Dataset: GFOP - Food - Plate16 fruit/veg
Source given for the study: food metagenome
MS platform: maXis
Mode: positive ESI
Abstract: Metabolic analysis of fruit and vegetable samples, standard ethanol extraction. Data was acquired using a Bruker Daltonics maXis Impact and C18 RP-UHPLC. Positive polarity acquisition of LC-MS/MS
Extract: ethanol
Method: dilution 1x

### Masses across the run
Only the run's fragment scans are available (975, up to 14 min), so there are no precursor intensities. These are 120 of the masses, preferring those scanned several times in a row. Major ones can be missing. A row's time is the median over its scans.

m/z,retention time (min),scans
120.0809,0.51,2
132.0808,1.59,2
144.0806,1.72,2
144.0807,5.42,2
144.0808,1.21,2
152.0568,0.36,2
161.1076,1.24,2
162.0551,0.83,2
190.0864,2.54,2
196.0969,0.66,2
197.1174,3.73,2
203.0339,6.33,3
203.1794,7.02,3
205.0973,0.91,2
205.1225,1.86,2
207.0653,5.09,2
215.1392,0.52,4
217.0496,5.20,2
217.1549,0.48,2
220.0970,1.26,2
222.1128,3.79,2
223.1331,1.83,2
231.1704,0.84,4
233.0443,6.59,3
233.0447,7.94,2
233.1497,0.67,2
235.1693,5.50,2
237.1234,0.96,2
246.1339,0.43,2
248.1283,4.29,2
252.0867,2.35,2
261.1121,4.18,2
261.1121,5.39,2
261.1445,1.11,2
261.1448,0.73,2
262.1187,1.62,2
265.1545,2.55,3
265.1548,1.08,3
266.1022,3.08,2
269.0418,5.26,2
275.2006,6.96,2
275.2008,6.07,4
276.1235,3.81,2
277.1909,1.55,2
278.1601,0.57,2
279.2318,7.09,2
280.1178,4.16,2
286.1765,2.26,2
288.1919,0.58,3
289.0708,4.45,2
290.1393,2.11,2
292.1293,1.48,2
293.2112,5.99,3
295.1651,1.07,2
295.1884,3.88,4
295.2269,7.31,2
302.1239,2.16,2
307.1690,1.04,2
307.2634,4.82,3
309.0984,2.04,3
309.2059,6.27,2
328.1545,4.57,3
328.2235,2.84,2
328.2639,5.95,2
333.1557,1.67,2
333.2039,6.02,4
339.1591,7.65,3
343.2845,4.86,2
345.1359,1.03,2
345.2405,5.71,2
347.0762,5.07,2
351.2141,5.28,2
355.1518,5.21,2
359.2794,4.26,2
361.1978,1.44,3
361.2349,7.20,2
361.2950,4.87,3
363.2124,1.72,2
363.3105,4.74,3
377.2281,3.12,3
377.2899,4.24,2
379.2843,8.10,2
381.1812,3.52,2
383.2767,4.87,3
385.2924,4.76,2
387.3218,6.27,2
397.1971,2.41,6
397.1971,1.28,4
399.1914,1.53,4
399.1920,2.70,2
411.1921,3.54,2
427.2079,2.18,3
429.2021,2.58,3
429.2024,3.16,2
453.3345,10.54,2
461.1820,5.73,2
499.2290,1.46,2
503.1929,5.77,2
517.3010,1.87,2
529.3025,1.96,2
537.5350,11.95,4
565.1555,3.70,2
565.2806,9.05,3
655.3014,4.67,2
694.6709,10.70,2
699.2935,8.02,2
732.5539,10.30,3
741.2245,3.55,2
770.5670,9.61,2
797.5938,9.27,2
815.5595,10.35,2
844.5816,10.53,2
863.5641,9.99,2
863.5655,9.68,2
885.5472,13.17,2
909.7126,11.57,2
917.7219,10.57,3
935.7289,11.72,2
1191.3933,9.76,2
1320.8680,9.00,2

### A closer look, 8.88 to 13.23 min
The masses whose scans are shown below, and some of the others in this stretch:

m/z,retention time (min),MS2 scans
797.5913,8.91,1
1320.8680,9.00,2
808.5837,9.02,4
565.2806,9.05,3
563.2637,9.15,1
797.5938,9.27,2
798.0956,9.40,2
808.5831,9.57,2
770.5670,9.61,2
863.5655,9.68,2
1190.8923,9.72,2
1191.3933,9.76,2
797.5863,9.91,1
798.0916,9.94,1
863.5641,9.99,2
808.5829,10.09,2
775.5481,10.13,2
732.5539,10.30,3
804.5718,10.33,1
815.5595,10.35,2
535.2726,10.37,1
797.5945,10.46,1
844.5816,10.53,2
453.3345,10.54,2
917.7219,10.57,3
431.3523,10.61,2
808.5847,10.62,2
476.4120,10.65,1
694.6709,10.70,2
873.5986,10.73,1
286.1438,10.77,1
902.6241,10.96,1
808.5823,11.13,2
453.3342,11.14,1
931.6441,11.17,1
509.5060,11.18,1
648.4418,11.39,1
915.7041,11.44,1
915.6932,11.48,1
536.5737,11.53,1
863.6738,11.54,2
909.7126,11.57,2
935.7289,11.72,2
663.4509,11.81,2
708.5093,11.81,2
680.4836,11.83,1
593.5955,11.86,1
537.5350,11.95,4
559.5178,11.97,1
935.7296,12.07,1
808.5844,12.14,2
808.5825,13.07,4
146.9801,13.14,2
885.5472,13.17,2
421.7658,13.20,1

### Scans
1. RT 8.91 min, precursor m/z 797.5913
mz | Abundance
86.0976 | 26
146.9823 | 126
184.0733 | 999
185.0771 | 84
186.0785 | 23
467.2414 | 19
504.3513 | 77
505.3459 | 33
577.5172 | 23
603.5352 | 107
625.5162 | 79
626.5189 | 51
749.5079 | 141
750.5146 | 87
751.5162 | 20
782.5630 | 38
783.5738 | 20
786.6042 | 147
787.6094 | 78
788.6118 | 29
Best ion formula, uncertain: C45H83NO8P+.

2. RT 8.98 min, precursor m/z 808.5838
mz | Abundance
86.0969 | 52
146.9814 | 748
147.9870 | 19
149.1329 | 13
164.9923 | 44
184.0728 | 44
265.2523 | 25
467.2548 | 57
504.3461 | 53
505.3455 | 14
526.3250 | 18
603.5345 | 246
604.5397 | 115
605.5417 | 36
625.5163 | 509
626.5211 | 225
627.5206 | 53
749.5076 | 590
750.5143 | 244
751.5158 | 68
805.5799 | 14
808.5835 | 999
Ion C44H84NNaO8P+, likely [M+Na]+ of C44H84NO8P; structure open. Likely class: Glycerophospholipids.
Assigned peaks:
  86.0969 = C5H12N+
  146.9814 = C2H5NaO4P+
  164.9923 = C2H7NaO5P+
  467.2548 = C23H41NaO6P+
  504.3461 = C26H51NO6P+
  749.5076 = C41H75NaO8P+ loss of C3H9N
  808.5835 = precursor

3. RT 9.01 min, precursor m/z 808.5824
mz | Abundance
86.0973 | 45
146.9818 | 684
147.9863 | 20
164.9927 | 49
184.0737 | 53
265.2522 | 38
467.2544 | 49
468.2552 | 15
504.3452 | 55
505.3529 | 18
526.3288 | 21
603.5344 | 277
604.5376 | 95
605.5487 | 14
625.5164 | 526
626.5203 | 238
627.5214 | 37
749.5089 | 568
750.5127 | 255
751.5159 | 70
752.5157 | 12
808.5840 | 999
Ion C44H84NNaO8P+, likely [M+Na]+ of C44H84NO8P; structure open.
Assigned peaks:
  86.0973 = C5H12N+
  146.9818 = C2H5NaO4P+
  164.9927 = C2H7NaO5P+
  265.2522 = C18H33O+
  467.2544 = C23H41NaO6P+
  504.3452 = C26H51NO6P+
  749.5089 = C41H75NaO8P+ loss of C3H9N

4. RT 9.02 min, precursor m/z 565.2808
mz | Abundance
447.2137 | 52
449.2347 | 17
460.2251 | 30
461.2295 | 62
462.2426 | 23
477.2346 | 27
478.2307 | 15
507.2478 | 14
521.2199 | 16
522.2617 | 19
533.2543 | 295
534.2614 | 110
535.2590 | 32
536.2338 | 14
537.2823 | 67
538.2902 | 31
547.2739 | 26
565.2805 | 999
Ion C34H37N4O4+, likely [M+H]+ of C34H36N4O4; structure open.
Assigned peaks:
  449.2347 = C29H29N4O+ loss of C5H8O3
  460.2251 = C30H28N4O+•
  461.2295 = C27H31N3O4+•
  462.2426 = C32H32NO2+ loss of C2H5N3O2
  521.2199 = C31H29N4O4+ loss of C3H8
  533.2543 = C33H33N4O3+ loss of CH4O
  534.2614 = C33H34N4O3+•
  565.2805 = precursor
Ranked candidates for C34H36N4O4 [M+H]+:
  0.17 C=Cc1c2[nH]c(c1C)C=C1NC(=C3c4[nH]c(c(C)c4C(=O)C3C(=O)OC)C=c3[nH]c(c(C=O)c3CC)=C2)C(CC)C1C
  0.09 C=Cc1c2[nH]c(c1C)C=C1NC(=C3c4[nH]c(c(C)c4C(=O)C3C(=O)OC)C=c3[nH]c(c(C)c3C)=C2)C(CCC=O)C1C
  0.06 C=CC1=C(C)c2cc3nc(c4c5[nH]c(cc6[nH]c(cc1n2)c(C)c6CC)c(C)c5COC4=O)C(CCC(=O)OC)C3C
  0.68 not listed

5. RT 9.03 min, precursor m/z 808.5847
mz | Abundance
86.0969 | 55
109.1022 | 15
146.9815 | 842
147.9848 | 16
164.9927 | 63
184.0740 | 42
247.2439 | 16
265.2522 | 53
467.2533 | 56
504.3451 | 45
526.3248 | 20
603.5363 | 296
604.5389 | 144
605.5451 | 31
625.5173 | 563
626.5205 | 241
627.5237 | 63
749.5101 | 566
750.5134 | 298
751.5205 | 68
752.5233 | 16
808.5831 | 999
Ion C44H84NNaO8P+, likely [M+Na]+ of C44H84NO8P; structure open.
Assigned peaks:
  86.0969 = C5H12N+
  146.9815 = C2H5NaO4P+
  164.9927 = C2H7NaO5P+
  265.2522 = C18H33O+
  467.2533 = C23H41NaO6P+
  504.3451 = C26H51NO6P+
  603.5363 = C39H71O4+
  749.5101 = C41H75NaO8P+ loss of C3H9N
  808.5831 = precursor

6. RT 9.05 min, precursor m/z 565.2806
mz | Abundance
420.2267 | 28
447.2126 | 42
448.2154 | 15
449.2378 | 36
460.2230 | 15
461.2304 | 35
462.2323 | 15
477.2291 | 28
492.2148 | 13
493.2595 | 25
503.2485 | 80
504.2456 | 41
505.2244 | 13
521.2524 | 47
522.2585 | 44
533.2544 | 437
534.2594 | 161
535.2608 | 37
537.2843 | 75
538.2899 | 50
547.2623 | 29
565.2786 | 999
Ion C34H37N4O4+, likely [M+H]+ of C34H36N4O4; structure open.

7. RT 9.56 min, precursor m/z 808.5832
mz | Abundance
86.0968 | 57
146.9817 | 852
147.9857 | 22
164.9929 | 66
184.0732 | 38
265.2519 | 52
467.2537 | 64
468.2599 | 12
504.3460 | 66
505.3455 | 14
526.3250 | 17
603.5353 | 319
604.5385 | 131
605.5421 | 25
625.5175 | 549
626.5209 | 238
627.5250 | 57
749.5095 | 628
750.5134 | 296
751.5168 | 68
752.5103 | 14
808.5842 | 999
Ion C44H84NNaO8P+, likely [M+Na]+ of C44H84NO8P; structure open. Likely class: Glycerophospholipids.
Assigned peaks:
  86.0968 = C5H12N+
  146.9817 = C2H5NaO4P+
  164.9929 = C2H7NaO5P+
  265.2519 = C18H33O+
  467.2537 = C23H41NaO6P+
  504.3460 = C26H51NO6P+
  603.5353 = C39H71O4+
  749.5095 = C41H75NaO8P+ loss of C3H9N
  808.5842 = precursor

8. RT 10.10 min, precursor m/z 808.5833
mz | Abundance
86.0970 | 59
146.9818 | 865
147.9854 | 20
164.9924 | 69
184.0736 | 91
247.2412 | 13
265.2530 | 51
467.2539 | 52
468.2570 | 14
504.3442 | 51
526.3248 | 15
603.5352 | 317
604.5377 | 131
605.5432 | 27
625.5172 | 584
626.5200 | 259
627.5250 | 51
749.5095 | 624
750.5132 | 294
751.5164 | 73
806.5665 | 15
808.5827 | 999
Ion C44H84NNaO8P+, likely [M+Na]+ of C44H84NO8P; structure open.
Assigned peaks:
  86.0970 = C5H12N+
  146.9818 = C2H5NaO4P+
  164.9924 = C2H7NaO5P+
  265.2530 = C18H33O+
  467.2539 = C23H41NaO6P+
  603.5352 = C39H71O4+
  749.5095 = C41H75NaO8P+ loss of C3H9N
  808.5827 = precursor

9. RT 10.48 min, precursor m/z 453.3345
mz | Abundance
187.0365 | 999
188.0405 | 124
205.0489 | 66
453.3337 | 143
Best ion formula, uncertain: C28H46NaO3+.
Assigned peaks:
  187.0365 = C9H8NaO3+
  453.3337 = precursor
Ranked candidates for C28H46O3 [M+Na]+:
  0.11 Cc1c(O)cc2c(c1C=O)OC(C)(CCCC(C)CCCC(C)CCCC(C)C)CC2
  0.10 Cc1cc(O)c(C=O)c2c1OC(C)(CCCC(C)CCCC(C)CCCC(C)C)CC2
  0.06 CC(=O)c1c(O)ccc2c1OC(C)(CCCC(C)CCCC(C)CCCC(C)C)CC2
  0.04 CC(=O)c1cc2c(cc1O)OC(C)(CCCC(C)CCCC(C)CCCC(C)C)CC2
  0.69 not listed

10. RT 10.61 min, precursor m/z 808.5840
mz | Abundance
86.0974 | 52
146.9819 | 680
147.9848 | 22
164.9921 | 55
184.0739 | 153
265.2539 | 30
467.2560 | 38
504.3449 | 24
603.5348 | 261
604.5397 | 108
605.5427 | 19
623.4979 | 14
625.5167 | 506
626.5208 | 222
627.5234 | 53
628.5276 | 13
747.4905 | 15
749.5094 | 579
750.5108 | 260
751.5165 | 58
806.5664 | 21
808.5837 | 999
Ion C44H84NNaO8P+, likely [M+Na]+ of C44H84NO8P; structure open. Likely class: Glycerophospholipids.
Assigned peaks:
  86.0974 = C5H12N+
  146.9819 = C2H5NaO4P+
  164.9921 = C2H7NaO5P+
  603.5348 = C39H71O4+
  749.5094 = C41H75NaO8P+ loss of C3H9N
  808.5837 = precursor

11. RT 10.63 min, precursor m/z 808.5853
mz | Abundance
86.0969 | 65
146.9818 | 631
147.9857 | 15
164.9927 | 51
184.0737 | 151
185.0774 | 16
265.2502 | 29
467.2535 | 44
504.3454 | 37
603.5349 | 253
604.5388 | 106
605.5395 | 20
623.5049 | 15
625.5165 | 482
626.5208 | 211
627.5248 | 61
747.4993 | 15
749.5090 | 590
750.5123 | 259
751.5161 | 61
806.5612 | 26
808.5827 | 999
Ion C44H84NNaO8P+, likely [M+Na]+ of C44H84NO8P; structure open.
Assigned peaks:
  86.0969 = C5H12N+
  146.9818 = C2H5NaO4P+
  164.9927 = C2H7NaO5P+
  265.2502 = C16H34NaO+
  467.2535 = C23H41NaO6P+
  504.3454 = C26H51NO6P+
  603.5349 = C39H71O4+
  749.5090 = C41H75NaO8P+ loss of C3H9N
  808.5827 = precursor

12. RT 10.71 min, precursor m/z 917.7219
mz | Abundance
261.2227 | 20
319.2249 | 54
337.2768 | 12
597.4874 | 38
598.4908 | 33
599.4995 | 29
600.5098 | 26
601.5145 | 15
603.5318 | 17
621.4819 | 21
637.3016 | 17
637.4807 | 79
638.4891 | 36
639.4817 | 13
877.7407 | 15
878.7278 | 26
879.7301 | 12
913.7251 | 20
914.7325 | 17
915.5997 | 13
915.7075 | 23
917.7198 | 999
Best ion formula, uncertain: C57H98NaO7+.
Assigned peaks:
  319.2249 = C18H32NaO3+
  599.4995 = C37H68NaO4+
  603.5318 = C37H72NaO4+
  637.4807 = C39H66NaO5+
  917.7198 = precursor

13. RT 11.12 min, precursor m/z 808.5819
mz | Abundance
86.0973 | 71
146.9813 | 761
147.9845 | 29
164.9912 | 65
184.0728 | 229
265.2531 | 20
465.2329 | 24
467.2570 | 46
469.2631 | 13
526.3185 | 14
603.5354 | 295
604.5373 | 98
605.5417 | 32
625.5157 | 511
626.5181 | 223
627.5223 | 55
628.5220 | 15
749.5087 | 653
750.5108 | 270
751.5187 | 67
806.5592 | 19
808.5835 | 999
Ion C44H84NNaO8P+, likely [M+Na]+ of C44H84NO8P; structure open.
Assigned peaks:
  86.0973 = C5H12N+
  146.9813 = C2H5NaO4P+
  603.5354 = C39H71O4+
  749.5087 = C41H75NaO8P+ loss of C3H9N
  808.5835 = precursor

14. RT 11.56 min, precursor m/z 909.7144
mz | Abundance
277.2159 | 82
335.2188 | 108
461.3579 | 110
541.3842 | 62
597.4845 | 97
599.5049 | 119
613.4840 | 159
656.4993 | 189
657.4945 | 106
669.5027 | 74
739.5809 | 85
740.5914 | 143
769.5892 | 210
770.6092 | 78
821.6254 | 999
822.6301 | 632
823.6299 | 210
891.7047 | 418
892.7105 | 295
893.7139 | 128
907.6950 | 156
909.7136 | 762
Best ion formula, uncertain: C55H98NaO8+.
Assigned peaks:
  277.2159 = C18H29O2+
  335.2188 = C18H32NaO4+
  597.4845 = C37H66NaO4+
  599.5049 = C39H67O4+
  613.4840 = C39H65O5+
  740.5914 = C45H81NaO6+•
  821.6254 = C50H86NaO7+ loss of C5H12O
  891.7047 = C55H96NaO7+ loss of H2O
  892.7105 = C55H97NaO7+•
  909.7136 = precursor

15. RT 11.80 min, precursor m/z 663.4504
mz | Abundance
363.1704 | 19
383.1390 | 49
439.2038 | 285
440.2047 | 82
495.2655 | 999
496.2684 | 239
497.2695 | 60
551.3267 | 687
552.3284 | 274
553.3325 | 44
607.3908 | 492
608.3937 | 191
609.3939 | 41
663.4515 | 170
Likely Tris(2,4-di-tert-butylphenyl)phosphate, CC(C)(C)c1ccc(OP(=O)(Oc2ccc(C(C)(C)C)cc2C(C)(C)C)Oc2ccc(C(C)(C)C)cc2C(C)(C)C)c(C(C)(C)C)c1 (C42H63O4P, [M+H]+).
Assigned peaks:
  439.2038 = C26H32O4P+
  495.2655 = C30H40O4P+ loss of C12H24
  607.3908 = C38H56O4P+ loss of C4H8
  663.4515 = precursor
Ranked candidates for C42H63O4P [M+H]+:
  0.84 Tris(2,4-di-tert-butylphenyl)phosphate, CC(C)(C)c1ccc(OP(=O)(Oc2ccc(C(C)(C)C)cc2C(C)(C)C)Oc2ccc(C(C)(C)C)cc2C(C)(C)C)c(C(C)(C)C)c1
  0.16 not listed

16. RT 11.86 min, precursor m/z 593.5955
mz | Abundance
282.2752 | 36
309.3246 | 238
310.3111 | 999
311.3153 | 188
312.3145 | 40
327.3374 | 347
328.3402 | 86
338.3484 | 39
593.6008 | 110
[M+H]+ of C38H76N2O2; probably CCCCCCCCCCCCCCCCCC(=O)NCCNC(=O)CCCCCCCCCCCCCCCCC or a near isomer.
Assigned peaks:
  310.3111 = C20H40NO+
  327.3374 = C20H43N2O+
  593.6008 = precursor

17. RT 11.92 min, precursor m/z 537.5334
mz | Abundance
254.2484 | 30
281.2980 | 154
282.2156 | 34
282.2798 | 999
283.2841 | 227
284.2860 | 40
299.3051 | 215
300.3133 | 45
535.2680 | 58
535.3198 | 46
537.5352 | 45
Tentatively N-[2-(hexadecanoylamino)ethyl]hexadecanamide, CCCCCCCCCCCCCCCC(=O)NCCNC(=O)CCCCCCCCCCCCCCC or a related isomer (C34H68N2O2, [M+H]+).
Assigned peaks:
  282.2798 = C18H36NO+
  299.3051 = C18H39N2O+
  537.5352 = precursor

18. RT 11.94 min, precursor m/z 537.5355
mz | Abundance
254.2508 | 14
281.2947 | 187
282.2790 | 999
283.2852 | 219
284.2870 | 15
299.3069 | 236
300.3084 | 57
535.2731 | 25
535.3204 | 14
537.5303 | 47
Tentatively N-[2-(hexadecanoylamino)ethyl]hexadecanamide, CCCCCCCCCCCCCCCC(=O)NCCNC(=O)CCCCCCCCCCCCCCC or a related isomer (C34H68N2O2, [M+H]+).
Assigned peaks:
  281.2947 = C18H37N2+
  282.2790 = C18H36NO+
  537.5303 = precursor

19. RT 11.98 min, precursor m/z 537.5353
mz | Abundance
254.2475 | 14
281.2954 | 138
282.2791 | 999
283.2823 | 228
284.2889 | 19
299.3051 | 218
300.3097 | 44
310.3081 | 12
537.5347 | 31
Tentatively N-[2-(hexadecanoylamino)ethyl]hexadecanamide, CCCCCCCCCCCCCCCC(=O)NCCNC(=O)CCCCCCCCCCCCCCC or a related isomer (C34H68N2O2, [M+H]+).
Assigned peaks:
  281.2954 = C18H37N2+
  282.2791 = C18H36NO+
  299.3051 = C18H39N2O+
  537.5347 = precursor

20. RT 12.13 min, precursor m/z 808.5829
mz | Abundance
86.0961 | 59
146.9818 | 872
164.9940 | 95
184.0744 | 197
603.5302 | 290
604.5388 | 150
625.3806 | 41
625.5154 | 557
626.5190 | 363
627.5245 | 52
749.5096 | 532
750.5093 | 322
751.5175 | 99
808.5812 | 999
Ion C44H84NNaO8P+, likely [M+Na]+ of C44H84NO8P; structure open. Likely class: Glycerophospholipids.
Assigned peaks:
  86.0961 = C5H12N+
  146.9818 = C2H5NaO4P+
  184.0744 = C5H15NO4P+
  749.5096 = C41H75NaO8P+ loss of C3H9N
  808.5812 = precursor

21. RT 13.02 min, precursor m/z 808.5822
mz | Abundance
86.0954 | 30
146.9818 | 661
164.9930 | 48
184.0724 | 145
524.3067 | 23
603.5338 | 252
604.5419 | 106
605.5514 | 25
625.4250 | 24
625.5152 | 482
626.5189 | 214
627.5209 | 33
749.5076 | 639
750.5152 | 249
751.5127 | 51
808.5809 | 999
Ion C44H84NNaO8P+, likely [M+Na]+ of C44H84NO8P; structure open.
Assigned peaks:
  146.9818 = C2H5NaO4P+
  164.9930 = C2H7NaO5P+
  749.5076 = C41H75NaO8P+ loss of C3H9N
  750.5152 = C41H76NaO8P+•
  808.5809 = precursor

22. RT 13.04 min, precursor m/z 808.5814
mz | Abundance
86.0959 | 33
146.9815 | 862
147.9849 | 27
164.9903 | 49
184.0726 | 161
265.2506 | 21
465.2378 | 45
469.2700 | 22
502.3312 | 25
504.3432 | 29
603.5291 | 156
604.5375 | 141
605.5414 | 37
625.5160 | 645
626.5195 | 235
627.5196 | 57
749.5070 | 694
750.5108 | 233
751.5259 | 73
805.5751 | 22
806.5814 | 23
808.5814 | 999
Ion C44H84NNaO8P+, likely [M+Na]+ of C44H84NO8P; structure open.
Assigned peaks:
  146.9815 = C2H5NaO4P+
  465.2378 = C23H39NaO6P+
  749.5070 = C41H75NaO8P+ loss of C3H9N
  751.5259 = C41H77NaO8P+ loss of C3H7N
  808.5814 = precursor

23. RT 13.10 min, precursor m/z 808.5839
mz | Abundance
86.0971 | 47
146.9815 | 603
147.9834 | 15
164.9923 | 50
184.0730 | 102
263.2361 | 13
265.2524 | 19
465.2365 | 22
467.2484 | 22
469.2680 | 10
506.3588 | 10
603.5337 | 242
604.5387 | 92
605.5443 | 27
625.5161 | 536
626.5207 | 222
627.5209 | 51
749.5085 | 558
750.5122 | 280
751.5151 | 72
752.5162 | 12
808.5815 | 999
Ion C44H84NNaO8P+, likely [M+Na]+ of C44H84NO8P; structure open. Likely class: Glycerophospholipids.
Assigned peaks:
  86.0971 = C5H12N+
  146.9815 = C2H5NaO4P+
  164.9923 = C2H7NaO5P+
  749.5085 = C41H75NaO8P+ loss of C3H9N

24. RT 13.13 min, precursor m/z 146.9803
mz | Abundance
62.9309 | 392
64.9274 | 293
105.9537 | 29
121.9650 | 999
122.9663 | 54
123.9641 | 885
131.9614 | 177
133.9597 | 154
Reads as inorganic or metal-containing ion.

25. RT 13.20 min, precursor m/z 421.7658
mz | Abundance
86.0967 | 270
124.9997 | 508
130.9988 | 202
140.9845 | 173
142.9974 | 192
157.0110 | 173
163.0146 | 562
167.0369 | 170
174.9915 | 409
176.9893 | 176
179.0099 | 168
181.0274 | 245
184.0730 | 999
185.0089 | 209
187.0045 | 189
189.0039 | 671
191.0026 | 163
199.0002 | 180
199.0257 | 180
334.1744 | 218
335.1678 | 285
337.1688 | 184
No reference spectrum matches. No formula scored well. By mass alone: 142.9974 C5H3O5+, 86.0967 C5H12N+.

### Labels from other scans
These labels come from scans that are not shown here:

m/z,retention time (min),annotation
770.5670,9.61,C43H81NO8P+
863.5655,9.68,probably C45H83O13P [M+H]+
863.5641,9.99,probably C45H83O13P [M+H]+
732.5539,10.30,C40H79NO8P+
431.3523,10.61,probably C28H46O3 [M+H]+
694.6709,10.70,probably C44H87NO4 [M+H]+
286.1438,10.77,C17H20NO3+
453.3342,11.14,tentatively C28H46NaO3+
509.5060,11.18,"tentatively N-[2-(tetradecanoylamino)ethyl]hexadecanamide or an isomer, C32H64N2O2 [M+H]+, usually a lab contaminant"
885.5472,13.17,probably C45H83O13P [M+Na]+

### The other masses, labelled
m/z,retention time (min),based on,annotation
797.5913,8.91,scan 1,perhaps an isotope peak of C45H83NO8P+
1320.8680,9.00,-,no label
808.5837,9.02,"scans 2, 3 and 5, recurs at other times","probably C44H84NO8P [M+Na]+ (perhaps background, or a peak's tail)"
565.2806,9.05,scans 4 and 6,probably C34H36N4O4 [M+H]+
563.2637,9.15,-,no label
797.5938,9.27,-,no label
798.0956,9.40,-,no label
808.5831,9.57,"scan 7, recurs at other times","probably C44H84NO8P [M+Na]+ (perhaps background, or a peak's tail)"
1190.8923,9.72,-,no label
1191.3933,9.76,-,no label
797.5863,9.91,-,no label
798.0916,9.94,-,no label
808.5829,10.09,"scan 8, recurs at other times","probably C44H84NO8P [M+Na]+ (perhaps background, or a peak's tail)"
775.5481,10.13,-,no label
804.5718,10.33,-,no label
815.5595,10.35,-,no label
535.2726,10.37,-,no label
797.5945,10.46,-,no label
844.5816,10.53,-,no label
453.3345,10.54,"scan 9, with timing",probably [M+Na]+ of the molecule that gives 431.3523 (C28H46O3)
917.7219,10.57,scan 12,tentatively C57H98NaO7+
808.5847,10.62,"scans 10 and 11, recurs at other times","probably C44H84NO8P [M+Na]+ (perhaps background, or a peak's tail)"
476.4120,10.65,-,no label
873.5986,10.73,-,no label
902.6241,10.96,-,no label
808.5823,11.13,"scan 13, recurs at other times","probably C44H84NO8P [M+Na]+ (perhaps background, or a peak's tail)"
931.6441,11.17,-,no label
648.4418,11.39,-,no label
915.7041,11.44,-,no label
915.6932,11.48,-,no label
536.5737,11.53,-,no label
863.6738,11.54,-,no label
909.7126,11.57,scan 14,tentatively C55H98NaO8+
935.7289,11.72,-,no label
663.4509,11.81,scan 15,"likely Tris(2,4-di-tert-butylphenyl)phosphate, C42H63O4P [M+H]+, usually a lab contaminant"
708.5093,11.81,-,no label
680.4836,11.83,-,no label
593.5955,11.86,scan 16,"likely CCCCCCCCCCCCCCCCCC(=O)NCCNC(=O)CCCCCCCCCCCCCCCCC or an isomer, C38H76N2O2 [M+H]+, usually a lab contaminant"
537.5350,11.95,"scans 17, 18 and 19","tentatively N-[2-(hexadecanoylamino)ethyl]hexadecanamide or an isomer, C34H68N2O2 [M+H]+, usually a lab contaminant"
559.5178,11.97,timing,"probably [M+Na]+ of the molecule that gives 537.5350 (tentatively N-[2-(hexadecanoylamino)ethyl]hexadecanamide or an isomer), usually a lab contaminant"
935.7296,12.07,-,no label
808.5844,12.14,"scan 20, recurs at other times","probably C44H84NO8P [M+Na]+ (perhaps background, or a peak's tail)"
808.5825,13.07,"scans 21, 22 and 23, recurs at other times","probably C44H84NO8P [M+Na]+ (perhaps background, or a peak's tail)"
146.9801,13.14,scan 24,probably an inorganic or metal-containing ion
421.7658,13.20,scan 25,no label

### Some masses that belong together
- At 10.61 min, 2 masses probably come from one molecule, C28H46O3: 431.3523 [M+H]+ and 453.3345 [M+Na]+.
- At 11.95 min, 2 masses probably come from one molecule, tentatively N-[2-(hexadecanoylamino)ethyl]hexadecanamide or an isomer (C34H68N2O2), usually a lab contaminant: 537.5350 [M+H]+ and 559.5178 [M+Na]+.